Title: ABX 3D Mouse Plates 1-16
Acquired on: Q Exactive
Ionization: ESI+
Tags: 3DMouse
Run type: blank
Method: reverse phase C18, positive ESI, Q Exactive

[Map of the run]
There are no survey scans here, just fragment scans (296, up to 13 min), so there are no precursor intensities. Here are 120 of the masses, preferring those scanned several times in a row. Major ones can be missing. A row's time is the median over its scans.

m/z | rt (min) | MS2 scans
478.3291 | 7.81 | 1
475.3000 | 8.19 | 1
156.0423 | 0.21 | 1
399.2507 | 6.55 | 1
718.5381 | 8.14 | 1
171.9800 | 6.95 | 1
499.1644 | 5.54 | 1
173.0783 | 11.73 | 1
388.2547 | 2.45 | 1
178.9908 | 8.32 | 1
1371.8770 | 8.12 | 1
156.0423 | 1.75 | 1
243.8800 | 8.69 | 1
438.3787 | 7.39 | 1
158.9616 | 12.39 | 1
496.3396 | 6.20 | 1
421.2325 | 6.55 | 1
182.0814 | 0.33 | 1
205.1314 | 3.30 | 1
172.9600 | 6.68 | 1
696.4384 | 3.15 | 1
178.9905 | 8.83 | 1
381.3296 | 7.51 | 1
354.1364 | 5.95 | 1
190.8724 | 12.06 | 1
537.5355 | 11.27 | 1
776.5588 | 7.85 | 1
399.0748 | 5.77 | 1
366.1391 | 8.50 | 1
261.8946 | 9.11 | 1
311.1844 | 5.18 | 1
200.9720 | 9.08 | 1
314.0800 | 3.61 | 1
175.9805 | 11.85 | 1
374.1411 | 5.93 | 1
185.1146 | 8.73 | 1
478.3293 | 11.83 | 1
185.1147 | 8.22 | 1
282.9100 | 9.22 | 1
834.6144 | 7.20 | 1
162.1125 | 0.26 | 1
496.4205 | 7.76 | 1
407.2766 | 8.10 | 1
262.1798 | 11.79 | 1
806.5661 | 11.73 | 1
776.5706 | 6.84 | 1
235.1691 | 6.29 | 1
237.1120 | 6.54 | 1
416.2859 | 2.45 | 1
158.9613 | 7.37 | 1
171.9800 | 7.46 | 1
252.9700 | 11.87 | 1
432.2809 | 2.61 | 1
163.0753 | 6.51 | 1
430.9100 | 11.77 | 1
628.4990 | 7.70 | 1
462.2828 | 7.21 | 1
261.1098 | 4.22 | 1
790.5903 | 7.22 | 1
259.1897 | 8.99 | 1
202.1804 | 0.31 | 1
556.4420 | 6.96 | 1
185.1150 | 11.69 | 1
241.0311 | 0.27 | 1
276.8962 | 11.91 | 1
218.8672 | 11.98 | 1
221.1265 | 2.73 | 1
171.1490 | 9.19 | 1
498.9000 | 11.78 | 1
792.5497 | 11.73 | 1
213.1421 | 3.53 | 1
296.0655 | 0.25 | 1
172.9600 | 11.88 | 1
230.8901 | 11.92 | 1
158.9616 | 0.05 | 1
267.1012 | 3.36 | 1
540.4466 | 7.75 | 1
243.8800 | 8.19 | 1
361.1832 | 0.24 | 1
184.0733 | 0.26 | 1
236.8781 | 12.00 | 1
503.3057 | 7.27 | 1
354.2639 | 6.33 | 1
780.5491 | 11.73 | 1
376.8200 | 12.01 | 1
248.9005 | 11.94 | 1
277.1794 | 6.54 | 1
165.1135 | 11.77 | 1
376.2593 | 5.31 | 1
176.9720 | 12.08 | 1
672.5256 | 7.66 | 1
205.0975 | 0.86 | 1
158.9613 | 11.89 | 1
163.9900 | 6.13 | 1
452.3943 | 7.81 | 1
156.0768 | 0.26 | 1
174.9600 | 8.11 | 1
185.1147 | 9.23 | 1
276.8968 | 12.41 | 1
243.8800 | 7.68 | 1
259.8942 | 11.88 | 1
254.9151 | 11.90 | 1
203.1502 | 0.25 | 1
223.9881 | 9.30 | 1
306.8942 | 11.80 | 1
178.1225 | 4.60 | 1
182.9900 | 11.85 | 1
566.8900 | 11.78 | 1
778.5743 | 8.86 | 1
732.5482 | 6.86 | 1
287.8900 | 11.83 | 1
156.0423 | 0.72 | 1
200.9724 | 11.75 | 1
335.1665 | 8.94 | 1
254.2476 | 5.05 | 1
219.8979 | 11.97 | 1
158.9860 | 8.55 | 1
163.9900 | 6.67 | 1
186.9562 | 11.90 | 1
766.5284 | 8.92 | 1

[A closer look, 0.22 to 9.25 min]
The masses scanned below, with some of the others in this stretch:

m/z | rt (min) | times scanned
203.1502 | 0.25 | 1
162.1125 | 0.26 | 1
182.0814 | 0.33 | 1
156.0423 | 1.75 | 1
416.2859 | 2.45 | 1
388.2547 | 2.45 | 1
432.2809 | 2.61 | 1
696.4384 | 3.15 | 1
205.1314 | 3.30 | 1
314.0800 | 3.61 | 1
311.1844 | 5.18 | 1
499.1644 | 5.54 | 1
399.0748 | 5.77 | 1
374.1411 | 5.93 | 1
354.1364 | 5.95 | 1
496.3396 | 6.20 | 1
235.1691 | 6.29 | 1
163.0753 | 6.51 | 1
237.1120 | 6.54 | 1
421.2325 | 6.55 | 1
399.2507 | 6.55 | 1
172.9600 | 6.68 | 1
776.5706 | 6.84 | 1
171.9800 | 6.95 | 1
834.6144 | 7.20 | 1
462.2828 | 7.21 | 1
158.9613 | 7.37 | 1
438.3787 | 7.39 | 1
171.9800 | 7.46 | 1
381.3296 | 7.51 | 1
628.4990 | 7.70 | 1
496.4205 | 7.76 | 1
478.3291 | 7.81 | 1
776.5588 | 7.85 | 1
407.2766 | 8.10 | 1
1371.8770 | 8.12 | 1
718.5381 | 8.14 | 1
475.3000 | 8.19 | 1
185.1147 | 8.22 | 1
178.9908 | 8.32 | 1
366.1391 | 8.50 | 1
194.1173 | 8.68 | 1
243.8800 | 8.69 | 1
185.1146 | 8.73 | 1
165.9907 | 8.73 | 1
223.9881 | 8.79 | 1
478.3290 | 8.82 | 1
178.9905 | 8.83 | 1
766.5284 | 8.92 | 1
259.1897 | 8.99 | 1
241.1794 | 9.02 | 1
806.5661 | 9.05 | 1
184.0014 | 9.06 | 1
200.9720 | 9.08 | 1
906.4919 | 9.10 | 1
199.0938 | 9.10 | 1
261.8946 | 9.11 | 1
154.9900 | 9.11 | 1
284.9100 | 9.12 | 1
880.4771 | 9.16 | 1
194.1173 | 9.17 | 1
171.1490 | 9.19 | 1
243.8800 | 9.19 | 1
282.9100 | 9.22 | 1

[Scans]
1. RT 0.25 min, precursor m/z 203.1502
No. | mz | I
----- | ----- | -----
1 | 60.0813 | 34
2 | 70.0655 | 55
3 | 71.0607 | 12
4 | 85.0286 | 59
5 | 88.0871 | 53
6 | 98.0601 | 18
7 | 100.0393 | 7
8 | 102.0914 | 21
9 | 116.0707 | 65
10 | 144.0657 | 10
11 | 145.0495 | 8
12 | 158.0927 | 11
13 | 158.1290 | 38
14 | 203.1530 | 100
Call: C8H18N4O2, [M+H]+: N,N-dimethylarginine or an isomer (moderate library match). CN(C)C(N)=NCCCC(N)C(=O)O. (Organic acids and derivatives / Carboxylic acids and derivatives).
Peak formulas, by exact mass: 70.0655: C4H8N+ | 71.0607: C3H7N2+ | 88.0871: C3H10N3+ | 116.0707: C5H10NO2+ | 158.0927: C6H12N3O2+ | 158.1290: C7H16N3O+

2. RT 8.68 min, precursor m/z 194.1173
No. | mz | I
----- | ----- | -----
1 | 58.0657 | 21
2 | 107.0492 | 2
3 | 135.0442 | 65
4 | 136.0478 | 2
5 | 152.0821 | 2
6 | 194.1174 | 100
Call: [M]+ of C11H16NO2; best candidate, uncertain: (4-carboxyphenyl)methyl-trimethylazanium, C[N+](C)(C)Cc1ccc(C(=O)O)cc1.
Peak formulas, by exact mass: 58.0657: C3H8N+ | 135.0442: C8H7O2+ | 194.1174: C11H16NO2+ precursor
Chance of each structure for C11H16NO2 [M]+: 58% (4-carboxyphenyl)methyl-trimethylazanium, C[N+](C)(C)Cc1ccc(C(=O)O)cc1 | 6% (3-carboxyphenyl)methyl-trimethylazanium, C[N+](C)(C)Cc1cccc(C(=O)O)c1 | 36% something else

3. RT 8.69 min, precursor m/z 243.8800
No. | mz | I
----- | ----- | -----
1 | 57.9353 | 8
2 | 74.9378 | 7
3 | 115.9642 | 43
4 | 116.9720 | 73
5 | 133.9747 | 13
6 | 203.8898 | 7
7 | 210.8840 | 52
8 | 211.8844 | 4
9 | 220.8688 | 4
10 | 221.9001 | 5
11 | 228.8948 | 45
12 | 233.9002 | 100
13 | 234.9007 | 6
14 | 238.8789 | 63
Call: Reads as inorganic or metal-containing ion.

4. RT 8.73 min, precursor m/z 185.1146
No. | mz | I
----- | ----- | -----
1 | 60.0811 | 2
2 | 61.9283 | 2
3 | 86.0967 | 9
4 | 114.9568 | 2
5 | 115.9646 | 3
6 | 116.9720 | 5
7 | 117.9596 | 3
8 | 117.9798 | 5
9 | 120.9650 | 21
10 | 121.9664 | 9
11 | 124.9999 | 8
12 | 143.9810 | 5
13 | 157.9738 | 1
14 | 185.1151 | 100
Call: Reads as inorganic or metal-containing ion.

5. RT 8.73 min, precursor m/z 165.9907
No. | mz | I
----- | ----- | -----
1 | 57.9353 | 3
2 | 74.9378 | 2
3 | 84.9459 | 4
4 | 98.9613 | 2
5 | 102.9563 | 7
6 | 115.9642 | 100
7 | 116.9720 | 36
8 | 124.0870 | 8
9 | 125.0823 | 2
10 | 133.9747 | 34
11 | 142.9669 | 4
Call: Reads as inorganic or metal-containing ion.

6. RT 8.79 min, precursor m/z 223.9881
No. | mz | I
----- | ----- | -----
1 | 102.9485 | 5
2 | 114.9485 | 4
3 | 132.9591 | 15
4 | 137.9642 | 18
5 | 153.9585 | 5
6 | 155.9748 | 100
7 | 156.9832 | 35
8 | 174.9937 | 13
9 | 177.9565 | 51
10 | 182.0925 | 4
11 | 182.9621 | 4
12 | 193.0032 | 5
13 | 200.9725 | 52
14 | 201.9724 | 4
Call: Reads as inorganic or metal-containing ion.

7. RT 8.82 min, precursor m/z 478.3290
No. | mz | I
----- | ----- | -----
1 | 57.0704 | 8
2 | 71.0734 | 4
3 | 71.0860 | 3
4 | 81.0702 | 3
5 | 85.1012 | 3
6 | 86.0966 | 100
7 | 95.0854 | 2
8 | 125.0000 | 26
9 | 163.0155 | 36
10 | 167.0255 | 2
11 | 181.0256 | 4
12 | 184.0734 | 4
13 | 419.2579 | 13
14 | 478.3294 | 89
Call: Likely the lipid LPC 16:0 (C24H50NO7P, [M+H-H2O]+).
Peak formulas, by exact mass: 57.0704: C4H9+ | 86.0966: C5H12N+ | 125.0000: C2H6O4P+ | 163.0155: C5H8O4P+ | 184.0734: C5H15NO4P+ | 478.3294: C24H49NO6P+ precursor

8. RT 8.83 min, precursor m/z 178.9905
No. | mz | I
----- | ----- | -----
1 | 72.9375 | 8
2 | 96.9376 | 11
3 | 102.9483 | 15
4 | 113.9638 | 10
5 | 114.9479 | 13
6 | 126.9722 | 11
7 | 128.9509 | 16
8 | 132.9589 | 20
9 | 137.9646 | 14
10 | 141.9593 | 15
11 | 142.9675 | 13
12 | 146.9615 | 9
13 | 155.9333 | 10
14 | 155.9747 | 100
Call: Reads as inorganic or metal-containing ion.

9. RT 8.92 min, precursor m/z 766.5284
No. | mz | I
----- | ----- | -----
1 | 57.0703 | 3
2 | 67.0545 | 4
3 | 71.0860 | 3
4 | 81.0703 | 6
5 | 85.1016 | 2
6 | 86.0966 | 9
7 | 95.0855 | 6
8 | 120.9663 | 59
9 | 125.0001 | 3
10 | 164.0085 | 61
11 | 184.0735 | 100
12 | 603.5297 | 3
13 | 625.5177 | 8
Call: Ion formula probably C43H75NO8P+. What was isolated is the M+2 isotope of that ion.

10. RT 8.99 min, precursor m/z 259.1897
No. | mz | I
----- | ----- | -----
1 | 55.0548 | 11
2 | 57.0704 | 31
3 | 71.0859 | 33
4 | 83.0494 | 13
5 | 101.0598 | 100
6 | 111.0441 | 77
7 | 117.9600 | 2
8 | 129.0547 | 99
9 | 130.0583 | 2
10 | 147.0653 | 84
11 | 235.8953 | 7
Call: [M+H]+ of C14H26O4; probably Mono(2-ethylhexyl) adipate, CCCCC(CC)COC(=O)CCCCC(=O)O or a near isomer. Class: Fatty Acyls.
Peak formulas, by exact mass: 55.0548: C4H7+ | 57.0704: C4H9+ | 71.0859: C5H11+ | 83.0494: C5H7O+ | 101.0598: C5H9O2+ | 111.0441: C6H7O2+ | 129.0547: C6H9O3+ | 147.0653: C6H11O4+
Chance of each structure for C14H26O4 [M+H]+: 40% Mono(2-ethylhexyl) adipate, CCCCC(CC)COC(=O)CCCCC(=O)O | 4% Diisobutyl adipate, CC(C)COC(=O)CCCCC(=O)OCC(C)C | 56% something else

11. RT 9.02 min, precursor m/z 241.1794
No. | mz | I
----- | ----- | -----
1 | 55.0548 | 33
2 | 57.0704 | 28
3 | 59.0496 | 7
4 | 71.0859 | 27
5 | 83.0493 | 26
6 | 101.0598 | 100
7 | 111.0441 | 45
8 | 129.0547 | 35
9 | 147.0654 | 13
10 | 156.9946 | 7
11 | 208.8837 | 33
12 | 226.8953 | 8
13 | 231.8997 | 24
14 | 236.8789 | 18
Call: Low-mass fragments fit 129.0547 C6H9O3+, 111.0441 C6H7O2+, 101.0598 C5H9O2+, 83.0493 C5H7O+, 71.0859 C5H11+, 59.0496 C3H7O+, 57.0704 C4H9+, 55.0548 C4H7+. Formula candidates: C14H25O3+ 0.48.

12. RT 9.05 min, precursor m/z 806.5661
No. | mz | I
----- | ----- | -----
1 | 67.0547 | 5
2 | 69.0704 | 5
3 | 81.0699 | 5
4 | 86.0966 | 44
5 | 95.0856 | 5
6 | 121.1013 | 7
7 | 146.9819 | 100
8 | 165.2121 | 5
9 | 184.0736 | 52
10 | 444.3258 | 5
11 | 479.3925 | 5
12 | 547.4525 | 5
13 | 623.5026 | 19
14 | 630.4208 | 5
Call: Ion formula probably C44H82NNaO8P+. Class: Glycerophospholipids.
Peak formulas, by exact mass: 67.0547: C5H7+ | 69.0704: C5H9+ | 81.0699: C6H9+ | 86.0966: C5H12N+ | 95.0856: C7H11+ | 121.1013: C9H13+ | 146.9819: C2H5NaO4P+

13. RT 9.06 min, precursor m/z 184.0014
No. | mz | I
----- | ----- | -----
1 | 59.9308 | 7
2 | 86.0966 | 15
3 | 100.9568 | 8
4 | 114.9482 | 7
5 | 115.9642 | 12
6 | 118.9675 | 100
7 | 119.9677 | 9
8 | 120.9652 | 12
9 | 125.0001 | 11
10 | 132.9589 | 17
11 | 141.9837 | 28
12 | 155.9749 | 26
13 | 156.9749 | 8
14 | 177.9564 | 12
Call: Reads as inorganic or metal-containing ion.

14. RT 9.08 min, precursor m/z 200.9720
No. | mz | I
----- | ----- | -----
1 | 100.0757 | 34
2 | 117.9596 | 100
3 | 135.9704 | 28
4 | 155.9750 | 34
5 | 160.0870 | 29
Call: Reads as inorganic or metal-containing ion.

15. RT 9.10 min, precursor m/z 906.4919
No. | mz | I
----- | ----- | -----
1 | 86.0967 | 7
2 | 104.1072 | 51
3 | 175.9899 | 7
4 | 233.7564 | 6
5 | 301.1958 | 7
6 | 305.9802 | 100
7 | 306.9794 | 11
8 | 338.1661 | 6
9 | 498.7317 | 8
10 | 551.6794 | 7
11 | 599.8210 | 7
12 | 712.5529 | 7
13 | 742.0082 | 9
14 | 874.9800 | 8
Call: Low-mass fragments fit 104.1072 C5H14NO+, 86.0967 C5H12N+. Commonly read as 104.1072 (choline), though other structures fit.

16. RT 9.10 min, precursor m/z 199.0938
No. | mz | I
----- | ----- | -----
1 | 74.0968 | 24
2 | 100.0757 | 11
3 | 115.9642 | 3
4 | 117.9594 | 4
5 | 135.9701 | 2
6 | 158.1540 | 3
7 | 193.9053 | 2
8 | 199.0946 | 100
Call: Unknown.

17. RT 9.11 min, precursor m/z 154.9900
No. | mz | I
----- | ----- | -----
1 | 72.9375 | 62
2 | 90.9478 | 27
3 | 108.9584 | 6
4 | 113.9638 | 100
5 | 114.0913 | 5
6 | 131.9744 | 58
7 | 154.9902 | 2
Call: Reads as inorganic or metal-containing ion.

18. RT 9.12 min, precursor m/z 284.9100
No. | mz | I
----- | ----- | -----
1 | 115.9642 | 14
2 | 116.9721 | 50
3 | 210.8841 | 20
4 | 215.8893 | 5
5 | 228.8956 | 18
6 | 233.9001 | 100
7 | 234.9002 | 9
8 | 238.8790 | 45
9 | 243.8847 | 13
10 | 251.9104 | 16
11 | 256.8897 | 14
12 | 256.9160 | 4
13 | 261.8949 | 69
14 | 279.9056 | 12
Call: Reads as inorganic or metal-containing ion.

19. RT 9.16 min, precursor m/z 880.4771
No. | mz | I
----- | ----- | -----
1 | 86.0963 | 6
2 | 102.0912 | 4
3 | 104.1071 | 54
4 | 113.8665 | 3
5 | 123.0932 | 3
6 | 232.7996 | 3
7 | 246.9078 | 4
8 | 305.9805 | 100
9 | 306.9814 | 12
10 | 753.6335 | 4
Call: Low-mass fragments fit 104.1071 C5H14NO+, 86.0963 C5H12N+. Commonly read as 104.1071 (choline), though other structures fit.

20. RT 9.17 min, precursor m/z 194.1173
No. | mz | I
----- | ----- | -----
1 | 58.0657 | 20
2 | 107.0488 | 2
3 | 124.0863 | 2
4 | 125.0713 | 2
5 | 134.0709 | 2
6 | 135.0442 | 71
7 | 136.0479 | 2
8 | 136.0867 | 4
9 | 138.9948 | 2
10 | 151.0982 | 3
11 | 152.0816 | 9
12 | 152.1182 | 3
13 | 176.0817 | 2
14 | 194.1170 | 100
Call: Likely formula C11H15NO2 ([M+H]+, ion C11H16NO2+). A better scan would help confirm this.
Peak formulas, by exact mass: 58.0657: C3H8N+ | 135.0442: C8H7O2+ | 194.1170: C11H16NO2+ precursor
Chance of each structure for C11H15NO2 [M+H]+: 11% 1,3-Benzodioxolylbutanamine, CCC(N)Cc1ccc2c(c1)OCO2 | 5% 3-[[ethyl(methyl)amino]methyl]benzoic acid, CCN(C)Cc1cccc(C(=O)O)c1 | 84% something else

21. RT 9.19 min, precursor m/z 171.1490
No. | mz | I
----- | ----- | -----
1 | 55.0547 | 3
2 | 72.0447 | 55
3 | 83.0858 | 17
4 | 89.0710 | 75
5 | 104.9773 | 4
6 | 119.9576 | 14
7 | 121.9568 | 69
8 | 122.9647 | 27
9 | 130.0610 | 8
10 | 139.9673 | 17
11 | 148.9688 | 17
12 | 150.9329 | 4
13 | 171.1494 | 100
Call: Likely formula C9H18N2O ([M+H]+, ion C9H19N2O+).

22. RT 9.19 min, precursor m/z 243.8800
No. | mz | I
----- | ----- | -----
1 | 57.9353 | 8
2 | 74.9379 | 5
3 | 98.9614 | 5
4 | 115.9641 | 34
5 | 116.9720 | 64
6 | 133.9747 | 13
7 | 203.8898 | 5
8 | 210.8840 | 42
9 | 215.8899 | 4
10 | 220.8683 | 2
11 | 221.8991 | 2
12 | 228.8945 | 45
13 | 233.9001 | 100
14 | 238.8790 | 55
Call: Reads as inorganic or metal-containing ion.

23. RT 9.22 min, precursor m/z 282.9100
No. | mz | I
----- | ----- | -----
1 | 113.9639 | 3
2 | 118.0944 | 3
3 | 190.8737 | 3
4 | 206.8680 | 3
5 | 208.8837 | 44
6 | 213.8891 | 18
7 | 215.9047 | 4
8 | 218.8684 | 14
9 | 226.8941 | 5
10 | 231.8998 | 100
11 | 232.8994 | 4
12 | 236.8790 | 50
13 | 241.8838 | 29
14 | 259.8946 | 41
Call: Reads as inorganic or metal-containing ion.

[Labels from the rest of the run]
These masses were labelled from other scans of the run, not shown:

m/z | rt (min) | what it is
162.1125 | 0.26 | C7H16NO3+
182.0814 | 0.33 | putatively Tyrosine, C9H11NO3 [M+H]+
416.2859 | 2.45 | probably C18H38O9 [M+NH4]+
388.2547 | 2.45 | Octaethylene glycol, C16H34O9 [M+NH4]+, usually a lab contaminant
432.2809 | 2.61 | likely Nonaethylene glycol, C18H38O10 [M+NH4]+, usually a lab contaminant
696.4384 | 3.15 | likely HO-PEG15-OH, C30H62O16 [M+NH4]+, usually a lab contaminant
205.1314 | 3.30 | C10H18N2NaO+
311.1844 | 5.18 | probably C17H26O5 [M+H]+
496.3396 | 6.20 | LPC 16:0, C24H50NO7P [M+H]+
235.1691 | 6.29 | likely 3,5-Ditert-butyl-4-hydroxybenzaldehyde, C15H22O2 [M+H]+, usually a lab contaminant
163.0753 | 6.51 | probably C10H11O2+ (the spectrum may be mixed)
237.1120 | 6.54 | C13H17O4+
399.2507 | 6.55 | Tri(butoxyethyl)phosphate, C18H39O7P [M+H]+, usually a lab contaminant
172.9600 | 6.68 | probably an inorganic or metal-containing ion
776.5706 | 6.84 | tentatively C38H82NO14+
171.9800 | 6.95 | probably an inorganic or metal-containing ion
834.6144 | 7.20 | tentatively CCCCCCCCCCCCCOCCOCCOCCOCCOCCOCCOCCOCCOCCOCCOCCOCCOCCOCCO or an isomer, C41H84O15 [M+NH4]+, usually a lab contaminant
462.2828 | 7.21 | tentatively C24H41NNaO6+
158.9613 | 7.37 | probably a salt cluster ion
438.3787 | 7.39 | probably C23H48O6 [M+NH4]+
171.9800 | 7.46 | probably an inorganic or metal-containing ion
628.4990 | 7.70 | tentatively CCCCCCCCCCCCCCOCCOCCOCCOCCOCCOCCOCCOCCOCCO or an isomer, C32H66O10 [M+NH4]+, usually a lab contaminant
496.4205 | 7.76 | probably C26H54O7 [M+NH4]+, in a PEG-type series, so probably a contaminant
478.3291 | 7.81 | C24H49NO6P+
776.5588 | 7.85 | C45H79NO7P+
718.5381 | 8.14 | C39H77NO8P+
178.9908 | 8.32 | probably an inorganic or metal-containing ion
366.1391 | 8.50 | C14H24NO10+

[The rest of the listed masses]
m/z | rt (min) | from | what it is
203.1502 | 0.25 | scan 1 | tentatively N,N-dimethylarginine or an isomer, C8H18N4O2 [M+H]+
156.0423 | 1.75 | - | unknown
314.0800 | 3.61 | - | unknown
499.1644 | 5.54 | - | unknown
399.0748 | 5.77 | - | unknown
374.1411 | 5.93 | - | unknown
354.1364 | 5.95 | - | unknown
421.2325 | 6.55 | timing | probably [M+Na]+ of the molecule that gives 399.2507 (Tri(butoxyethyl)phosphate), usually a lab contaminant
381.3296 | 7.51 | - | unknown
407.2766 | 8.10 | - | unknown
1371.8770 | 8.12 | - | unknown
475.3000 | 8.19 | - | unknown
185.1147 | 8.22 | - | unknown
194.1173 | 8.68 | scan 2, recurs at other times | tentatively (4-carboxyphenyl)methyl-trimethylazanium, C11H16NO2 [M]+, usually a lab contaminant (perhaps background, or a peak's tail)
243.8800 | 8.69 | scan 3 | probably an inorganic or metal-containing ion
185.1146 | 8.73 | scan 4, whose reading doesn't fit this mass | unknown
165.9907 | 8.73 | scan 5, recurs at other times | probably an inorganic or metal-containing ion (perhaps background, or a peak's tail)
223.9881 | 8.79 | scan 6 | probably an inorganic or metal-containing ion
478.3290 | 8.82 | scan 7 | likely LPC 16:0, C24H50NO7P [M+H-H2O]+
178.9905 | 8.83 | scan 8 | probably an inorganic or metal-containing ion
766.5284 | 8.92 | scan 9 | perhaps an isotope peak of C43H75NO8P+
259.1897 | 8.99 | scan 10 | likely Mono(2-ethylhexyl) adipate or an isomer, C14H26O4 [M+H]+, usually a lab contaminant
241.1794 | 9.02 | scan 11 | unknown
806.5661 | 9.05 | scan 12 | tentatively C44H82NNaO8P+
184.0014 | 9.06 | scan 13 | probably an inorganic or metal-containing ion
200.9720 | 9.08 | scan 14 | probably an inorganic or metal-containing ion
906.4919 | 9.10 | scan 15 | unknown
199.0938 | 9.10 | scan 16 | unknown
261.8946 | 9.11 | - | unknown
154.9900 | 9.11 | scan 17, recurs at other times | probably an inorganic or metal-containing ion (perhaps background, or a peak's tail)
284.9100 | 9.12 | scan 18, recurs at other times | probably an inorganic or metal-containing ion (perhaps background, or a peak's tail)
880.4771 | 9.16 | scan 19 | unknown
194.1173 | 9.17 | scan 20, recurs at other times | probably C11H15NO2 [M+H]+ (perhaps background, or a peak's tail)
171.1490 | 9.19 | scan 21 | probably C9H18N2O [M+H]+
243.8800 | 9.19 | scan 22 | probably an inorganic or metal-containing ion
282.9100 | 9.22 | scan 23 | probably an inorganic or metal-containing ion

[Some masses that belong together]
- At 6.55 min, 2 masses probably come from one molecule, Tri(butoxyethyl)phosphate (C18H39O7P), usually a lab contaminant: 399.2507 [M+H]+ and 421.2325 [M+Na]+.